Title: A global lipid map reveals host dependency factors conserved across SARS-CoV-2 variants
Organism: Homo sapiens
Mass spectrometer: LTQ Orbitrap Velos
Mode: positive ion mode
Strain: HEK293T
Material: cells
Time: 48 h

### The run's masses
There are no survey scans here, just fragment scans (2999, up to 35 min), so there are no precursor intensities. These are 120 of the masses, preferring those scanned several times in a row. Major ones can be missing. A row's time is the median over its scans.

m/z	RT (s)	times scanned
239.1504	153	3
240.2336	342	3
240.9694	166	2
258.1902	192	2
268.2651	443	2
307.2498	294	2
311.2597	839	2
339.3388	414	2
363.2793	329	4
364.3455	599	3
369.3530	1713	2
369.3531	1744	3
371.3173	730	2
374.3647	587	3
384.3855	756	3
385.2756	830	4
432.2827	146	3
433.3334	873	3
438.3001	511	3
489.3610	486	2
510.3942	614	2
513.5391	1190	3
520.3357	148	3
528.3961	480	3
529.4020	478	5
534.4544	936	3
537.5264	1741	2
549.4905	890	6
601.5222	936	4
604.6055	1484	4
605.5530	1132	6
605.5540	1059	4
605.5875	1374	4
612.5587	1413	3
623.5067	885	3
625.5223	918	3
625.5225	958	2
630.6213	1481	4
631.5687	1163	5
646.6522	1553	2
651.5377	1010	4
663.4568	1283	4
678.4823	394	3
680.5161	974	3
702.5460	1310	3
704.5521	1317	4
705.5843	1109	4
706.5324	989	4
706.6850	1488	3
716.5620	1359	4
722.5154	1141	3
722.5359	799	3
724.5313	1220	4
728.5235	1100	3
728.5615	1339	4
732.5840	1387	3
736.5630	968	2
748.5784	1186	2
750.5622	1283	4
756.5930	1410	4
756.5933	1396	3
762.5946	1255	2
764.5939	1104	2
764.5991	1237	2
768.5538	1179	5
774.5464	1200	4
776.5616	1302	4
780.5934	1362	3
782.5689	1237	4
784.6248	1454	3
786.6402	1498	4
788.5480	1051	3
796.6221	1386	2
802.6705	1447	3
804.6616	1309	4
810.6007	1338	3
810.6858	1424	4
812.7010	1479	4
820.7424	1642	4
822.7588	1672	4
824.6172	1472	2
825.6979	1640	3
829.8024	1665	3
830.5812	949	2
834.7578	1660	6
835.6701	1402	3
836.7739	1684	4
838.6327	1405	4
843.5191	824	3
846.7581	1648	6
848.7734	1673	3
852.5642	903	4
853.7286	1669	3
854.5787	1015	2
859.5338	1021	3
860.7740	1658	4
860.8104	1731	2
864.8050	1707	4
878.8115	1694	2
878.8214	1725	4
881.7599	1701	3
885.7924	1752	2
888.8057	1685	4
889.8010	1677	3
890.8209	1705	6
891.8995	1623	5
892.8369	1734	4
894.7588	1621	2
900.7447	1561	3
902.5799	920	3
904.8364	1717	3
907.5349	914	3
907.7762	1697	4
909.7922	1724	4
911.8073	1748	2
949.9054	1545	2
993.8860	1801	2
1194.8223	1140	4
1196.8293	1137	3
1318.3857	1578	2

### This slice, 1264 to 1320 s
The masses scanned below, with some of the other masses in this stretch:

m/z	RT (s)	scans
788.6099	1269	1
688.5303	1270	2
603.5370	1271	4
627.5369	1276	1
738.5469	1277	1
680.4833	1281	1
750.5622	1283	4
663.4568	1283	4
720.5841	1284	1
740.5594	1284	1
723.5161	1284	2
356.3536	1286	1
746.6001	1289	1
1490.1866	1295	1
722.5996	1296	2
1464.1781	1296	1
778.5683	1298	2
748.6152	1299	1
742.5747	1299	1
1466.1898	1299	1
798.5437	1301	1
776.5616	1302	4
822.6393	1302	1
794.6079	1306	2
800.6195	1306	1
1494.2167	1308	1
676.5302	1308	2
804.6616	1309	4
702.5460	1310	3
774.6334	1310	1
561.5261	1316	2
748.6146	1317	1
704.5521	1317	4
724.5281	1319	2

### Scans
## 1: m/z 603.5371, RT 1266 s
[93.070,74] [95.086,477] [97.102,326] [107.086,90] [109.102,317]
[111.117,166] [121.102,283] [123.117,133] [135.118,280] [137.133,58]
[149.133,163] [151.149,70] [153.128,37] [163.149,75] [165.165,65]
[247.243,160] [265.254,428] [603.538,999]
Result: Ion formula C39H71O4+; adduct and structure open. Estimated probability 1.00. Likely class: Glycerolipids.
Peak formulas, by exact mass: 93.070: C7H9+ | 95.086: C7H11+ | 97.102: C7H13+ | 107.086: C8H11+ | 109.102: C8H13+ | 111.117: C8H15+ | 121.102: C9H13+ | 123.117: C9H15+ | 135.118: C10H15+ | 137.133: C10H17+ | 149.133: C11H17+ | 151.149: C11H19+ | 153.128: C10H17O+ | 163.149: C12H19+ | 165.165: C12H21+ | 247.243: C18H31+ | 265.254: C18H33O+ | 603.538: C39H71O4+ precursor

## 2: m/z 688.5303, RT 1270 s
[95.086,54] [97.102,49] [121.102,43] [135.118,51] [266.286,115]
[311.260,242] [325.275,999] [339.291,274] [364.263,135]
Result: Ion C38H75NO7P+, likely [M+H]+ of C38H74NO7P; structure open. Estimated probability 1.00. Likely class: Glycerophospholipids.
Peak formulas, by exact mass: 95.086: C7H11+ | 97.102: C7H13+ | 121.102: C9H13+ | 135.118: C10H15+ | 266.286: C18H36N+ | 311.260: C19H35O3+ | 325.275: C20H37O3+ | 339.291: C21H39O3+ | 364.263: C18H39NO4P+

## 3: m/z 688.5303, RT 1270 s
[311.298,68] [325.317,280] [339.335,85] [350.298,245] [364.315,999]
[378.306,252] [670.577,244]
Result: Ion C38H75NO7P+, likely [M+H]+ of C38H74NO7P; structure open. Estimated probability 0.93. Likely class: Glycerophospholipids. A better scan would help confirm this.

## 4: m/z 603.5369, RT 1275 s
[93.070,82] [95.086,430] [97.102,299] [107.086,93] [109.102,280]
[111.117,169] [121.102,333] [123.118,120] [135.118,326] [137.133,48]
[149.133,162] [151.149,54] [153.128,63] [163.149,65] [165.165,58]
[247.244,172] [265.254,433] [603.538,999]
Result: Ion formula C39H71O4+; adduct and structure open. Estimated probability 1.00. Likely class: Glycerolipids.
Peak formulas, by exact mass: 93.070: C7H9+ | 95.086: C7H11+ | 97.102: C7H13+ | 107.086: C8H11+ | 109.102: C8H13+ | 111.117: C8H15+ | 121.102: C9H13+ | 123.118: C9H15+ | 135.118: C10H15+ | 137.133: C10H17+ | 149.133: C11H17+ | 151.149: C11H19+ | 153.128: C10H17O+ | 163.149: C12H19+ | 165.165: C12H21+ | 247.244: C18H31+ | 265.254: C18H33O+ | 603.538: C39H71O4+ precursor

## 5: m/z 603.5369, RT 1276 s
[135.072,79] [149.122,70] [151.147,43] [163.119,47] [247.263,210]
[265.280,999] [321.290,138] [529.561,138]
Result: Ion formula probably C39H71O4+. Some main peaks are unassigned, so the spectrum may be mixed.

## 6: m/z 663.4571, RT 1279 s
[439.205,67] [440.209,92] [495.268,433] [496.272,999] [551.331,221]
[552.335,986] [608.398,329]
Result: Likely Tris(2,4-di-tert-butylphenyl)phosphate, CC(C)(C)c1ccc(OP(=O)(Oc2ccc(C(C)(C)C)cc2C(C)(C)C)Oc2ccc(C(C)(C)C)cc2C(C)(C)C)c(C(C)(C)C)c1 (C42H63O4P, [M+H]+).

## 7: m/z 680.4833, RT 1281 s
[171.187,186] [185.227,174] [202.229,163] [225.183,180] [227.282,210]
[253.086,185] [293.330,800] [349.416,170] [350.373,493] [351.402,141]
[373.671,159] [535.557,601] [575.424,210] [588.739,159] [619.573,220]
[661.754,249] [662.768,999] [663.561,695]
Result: Ion formula probably C42H67NO4P+. Another ion of the same compound would help confirm this. Some main peaks are unassigned, so the spectrum may be mixed.

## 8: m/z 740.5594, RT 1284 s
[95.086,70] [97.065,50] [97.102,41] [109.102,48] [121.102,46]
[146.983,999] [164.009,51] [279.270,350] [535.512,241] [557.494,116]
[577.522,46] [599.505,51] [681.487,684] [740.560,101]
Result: Ion C40H80NNaO7P+, likely [M+Na]+ of C40H80NO7P; structure open. Estimated probability 0.88. Likely class: Glycerophospholipids.
Peak formulas, by exact mass: 95.086: C7H11+ | 97.065: C6H9O+ | 97.102: C7H13+ | 109.102: C8H13+ | 121.102: C9H13+ | 146.983: C2H5NaO4P+ | 164.009: C2H8NNaO4P+ | 279.270: C19H35O+ | 535.512: C35H67O3+ | 577.522: C37H69O4+ | 681.487: C37H71NaO7P+ | 740.560: C40H80NNaO7P+ precursor

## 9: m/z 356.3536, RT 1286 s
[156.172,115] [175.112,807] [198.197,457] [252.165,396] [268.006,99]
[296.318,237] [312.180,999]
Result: Ion formula probably C22H46NO2+. Some main peaks are unassigned, so the spectrum may be mixed.

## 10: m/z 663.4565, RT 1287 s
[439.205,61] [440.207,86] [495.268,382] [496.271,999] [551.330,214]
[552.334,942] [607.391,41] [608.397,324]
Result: Likely Tris(2,4-di-tert-butylphenyl)phosphate, CC(C)(C)c1ccc(OP(=O)(Oc2ccc(C(C)(C)C)cc2C(C)(C)C)Oc2ccc(C(C)(C)C)cc2C(C)(C)C)c(C(C)(C)C)c1 (C42H63O4P, [M+H]+).

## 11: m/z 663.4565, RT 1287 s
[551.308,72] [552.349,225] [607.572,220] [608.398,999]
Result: Ion formula C42H64O4P+; adduct and structure open. A better scan would help confirm this.

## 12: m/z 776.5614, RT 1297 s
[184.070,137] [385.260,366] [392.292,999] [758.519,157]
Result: Ion formula probably C45H79NO7P+. A better scan would help confirm this.

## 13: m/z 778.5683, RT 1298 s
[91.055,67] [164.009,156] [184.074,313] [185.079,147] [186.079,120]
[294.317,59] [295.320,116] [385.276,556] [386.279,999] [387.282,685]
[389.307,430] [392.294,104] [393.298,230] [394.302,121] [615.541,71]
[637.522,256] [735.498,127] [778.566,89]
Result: Ion formula probably C45H79NO7P+. What was isolated is the M+2 isotope of that ion. Estimated probability 0.60.

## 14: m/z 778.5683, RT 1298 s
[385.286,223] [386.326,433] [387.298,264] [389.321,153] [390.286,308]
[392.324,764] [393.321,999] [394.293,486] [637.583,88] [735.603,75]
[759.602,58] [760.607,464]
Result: Ion formula probably C45H79NO7P+. What was isolated is the M+2 isotope of that ion.

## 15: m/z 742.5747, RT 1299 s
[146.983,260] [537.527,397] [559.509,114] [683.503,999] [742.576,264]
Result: Ion C40H82NNaO7P+, likely [M+Na]+ of C40H82NO7P; structure open. Estimated probability 0.95. Likely class: Glycerophospholipids.
Peak formulas, by exact mass: 146.983: C2H5NaO4P+ | 537.527: C35H69O3+ | 683.503: C37H73NaO7P+ | 742.576: C40H82NNaO7P+ precursor

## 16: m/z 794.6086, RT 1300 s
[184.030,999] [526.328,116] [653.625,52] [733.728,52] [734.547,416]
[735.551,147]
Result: Ion formula probably C46H85NO7P+. Estimated probability 0.90. Likely class: Glycerophospholipids. A better scan would help confirm this.
Peak formulas, by exact mass: 184.030: C8H9O3P+• | 653.625: C45H81O2+

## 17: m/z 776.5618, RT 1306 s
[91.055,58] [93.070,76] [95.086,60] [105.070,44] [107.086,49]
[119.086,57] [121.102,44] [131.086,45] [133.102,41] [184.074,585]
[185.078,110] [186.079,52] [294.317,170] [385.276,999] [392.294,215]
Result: Ion formula C45H79NO7P+; adduct and structure open. Estimated probability 1.00. Likely class: Glycerophospholipids.
Peak formulas, by exact mass: 91.055: C7H7+ | 93.070: C7H9+ | 95.086: C7H11+ | 105.070: C8H9+ | 107.086: C8H11+ | 119.086: C9H11+ | 121.102: C9H13+ | 131.086: C10H11+ | 133.102: C10H13+ | 184.074: C5H15NO4P+ | 294.317: C20H40N+ | 385.276: C25H37O3+ | 392.294: C20H43NO4P+

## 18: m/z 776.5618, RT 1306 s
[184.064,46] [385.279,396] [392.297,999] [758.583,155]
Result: Ion formula C45H79NO7P+; adduct and structure open. Estimated probability 0.96. Likely class: Glycerophospholipids.
Peak formulas, by exact mass: 385.279: C28H35N+• | 392.297: C27H38NO+

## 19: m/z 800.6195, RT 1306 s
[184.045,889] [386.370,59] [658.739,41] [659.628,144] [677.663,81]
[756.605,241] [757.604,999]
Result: A weak lead: PE 40:2, C45H86NO8P, [M+H]+. Estimated probability 0.69.

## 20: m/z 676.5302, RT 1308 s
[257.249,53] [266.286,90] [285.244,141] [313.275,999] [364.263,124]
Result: Ion C37H75NO7P+, likely [M+H]+ of C37H74NO7P; structure open. Estimated probability 0.99. Likely class: Glycerophospholipids.
Peak formulas, by exact mass: 257.249: C16H33O2+ | 266.286: C18H36N+ | 285.244: C17H33O3+ | 313.275: C19H37O3+ | 364.263: C18H39NO4P+

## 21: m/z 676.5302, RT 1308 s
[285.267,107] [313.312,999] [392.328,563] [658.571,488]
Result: Ion C37H75NO7P+, likely [M+H]+ of C37H74NO7P; structure open. Estimated probability 0.93. Likely class: Glycerophospholipids. A better scan would help confirm this.
Peak formulas, by exact mass: 313.312: C20H41O2+

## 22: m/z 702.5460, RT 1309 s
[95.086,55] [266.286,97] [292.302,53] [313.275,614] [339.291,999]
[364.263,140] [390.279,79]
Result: Ion formula C39H77NO7P+; adduct and structure open. Estimated probability 0.99. Likely class: Glycerophospholipids.
Peak formulas, by exact mass: 95.086: C7H11+ | 266.286: C18H36N+ | 292.302: C20H38N+ | 313.275: C19H37O3+ | 339.291: C21H39O3+ | 364.263: C18H39NO4P+ | 390.279: C20H41NO4P+

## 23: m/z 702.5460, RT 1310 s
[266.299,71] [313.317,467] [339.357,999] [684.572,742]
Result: Ion formula probably C39H77NO7P+. A better scan would help confirm this. Some main peaks are unassigned, so the spectrum may be mixed.

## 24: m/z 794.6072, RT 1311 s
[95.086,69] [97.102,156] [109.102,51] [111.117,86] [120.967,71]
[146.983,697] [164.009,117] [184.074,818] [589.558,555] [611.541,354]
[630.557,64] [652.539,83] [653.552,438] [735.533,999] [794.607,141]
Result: A weak lead: PC O-36:2, C44H86NO7P, [M+Na]+. Estimated probability 0.64.
Peak formulas, by exact mass: 95.086: C7H11+ | 97.102: C7H13+ | 109.102: C8H13+ | 111.117: C8H15+ | 146.983: C2H5NaO4P+ | 164.009: C2H8NNaO4P+ | 735.533: C41H77NaO7P+ | 794.607: C44H86NNaO7P+ precursor

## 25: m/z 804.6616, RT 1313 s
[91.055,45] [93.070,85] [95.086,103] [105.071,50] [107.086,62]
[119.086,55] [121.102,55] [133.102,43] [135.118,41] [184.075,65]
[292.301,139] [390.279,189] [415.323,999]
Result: Small ions: 121.102 C9H13+, 119.086 C9H11+, 107.086 C8H11+, 105.071 C8H9+, 95.086 C7H11+, 93.070 C7H9+.

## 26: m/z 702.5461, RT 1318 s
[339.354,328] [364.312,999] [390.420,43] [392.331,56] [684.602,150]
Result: Ion formula C39H77NO7P+; adduct and structure open. Estimated probability 0.94. Likely class: Glycerophospholipids. A better scan would help confirm this.
Peak formulas, by exact mass: 392.331: C21H47NO3P+

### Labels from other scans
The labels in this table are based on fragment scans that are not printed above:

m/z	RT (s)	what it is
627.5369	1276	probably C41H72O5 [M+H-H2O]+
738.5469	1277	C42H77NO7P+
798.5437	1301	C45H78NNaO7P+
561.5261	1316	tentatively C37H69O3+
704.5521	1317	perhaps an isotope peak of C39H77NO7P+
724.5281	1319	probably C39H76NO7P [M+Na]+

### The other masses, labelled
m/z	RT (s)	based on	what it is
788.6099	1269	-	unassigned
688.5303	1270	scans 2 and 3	probably C38H74NO7P [M+H]+
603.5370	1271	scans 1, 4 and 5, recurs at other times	C39H71O4+ (perhaps background, or a peak's tail)
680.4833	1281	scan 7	tentatively C42H67NO4P+ (the spectrum may be mixed)
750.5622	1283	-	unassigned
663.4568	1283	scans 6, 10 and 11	likely Tris(2,4-di-tert-butylphenyl)phosphate, C42H63O4P [M+H]+, usually a lab contaminant
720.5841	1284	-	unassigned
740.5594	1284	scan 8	probably C40H80NO7P [M+Na]+
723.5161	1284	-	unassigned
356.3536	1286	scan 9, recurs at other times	tentatively C22H46NO2+ (the spectrum may be mixed) (perhaps background, or a peak's tail)
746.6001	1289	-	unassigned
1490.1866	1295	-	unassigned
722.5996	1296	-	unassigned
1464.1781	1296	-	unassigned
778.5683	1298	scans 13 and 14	perhaps an isotope peak of C45H79NO7P+
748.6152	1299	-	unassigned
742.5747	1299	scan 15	probably C40H82NO7P [M+Na]+
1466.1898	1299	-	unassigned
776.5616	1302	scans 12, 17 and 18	tentatively C45H79NO7P+
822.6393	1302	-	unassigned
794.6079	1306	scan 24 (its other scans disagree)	tentatively PC O-36:2, C44H86NO7P [M+Na]+
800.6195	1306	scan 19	tentatively PE 40:2, C45H86NO8P [M+H]+
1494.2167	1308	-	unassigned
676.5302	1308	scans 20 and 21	probably C37H74NO7P [M+H]+
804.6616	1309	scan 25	unassigned
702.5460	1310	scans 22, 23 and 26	C39H77NO7P+
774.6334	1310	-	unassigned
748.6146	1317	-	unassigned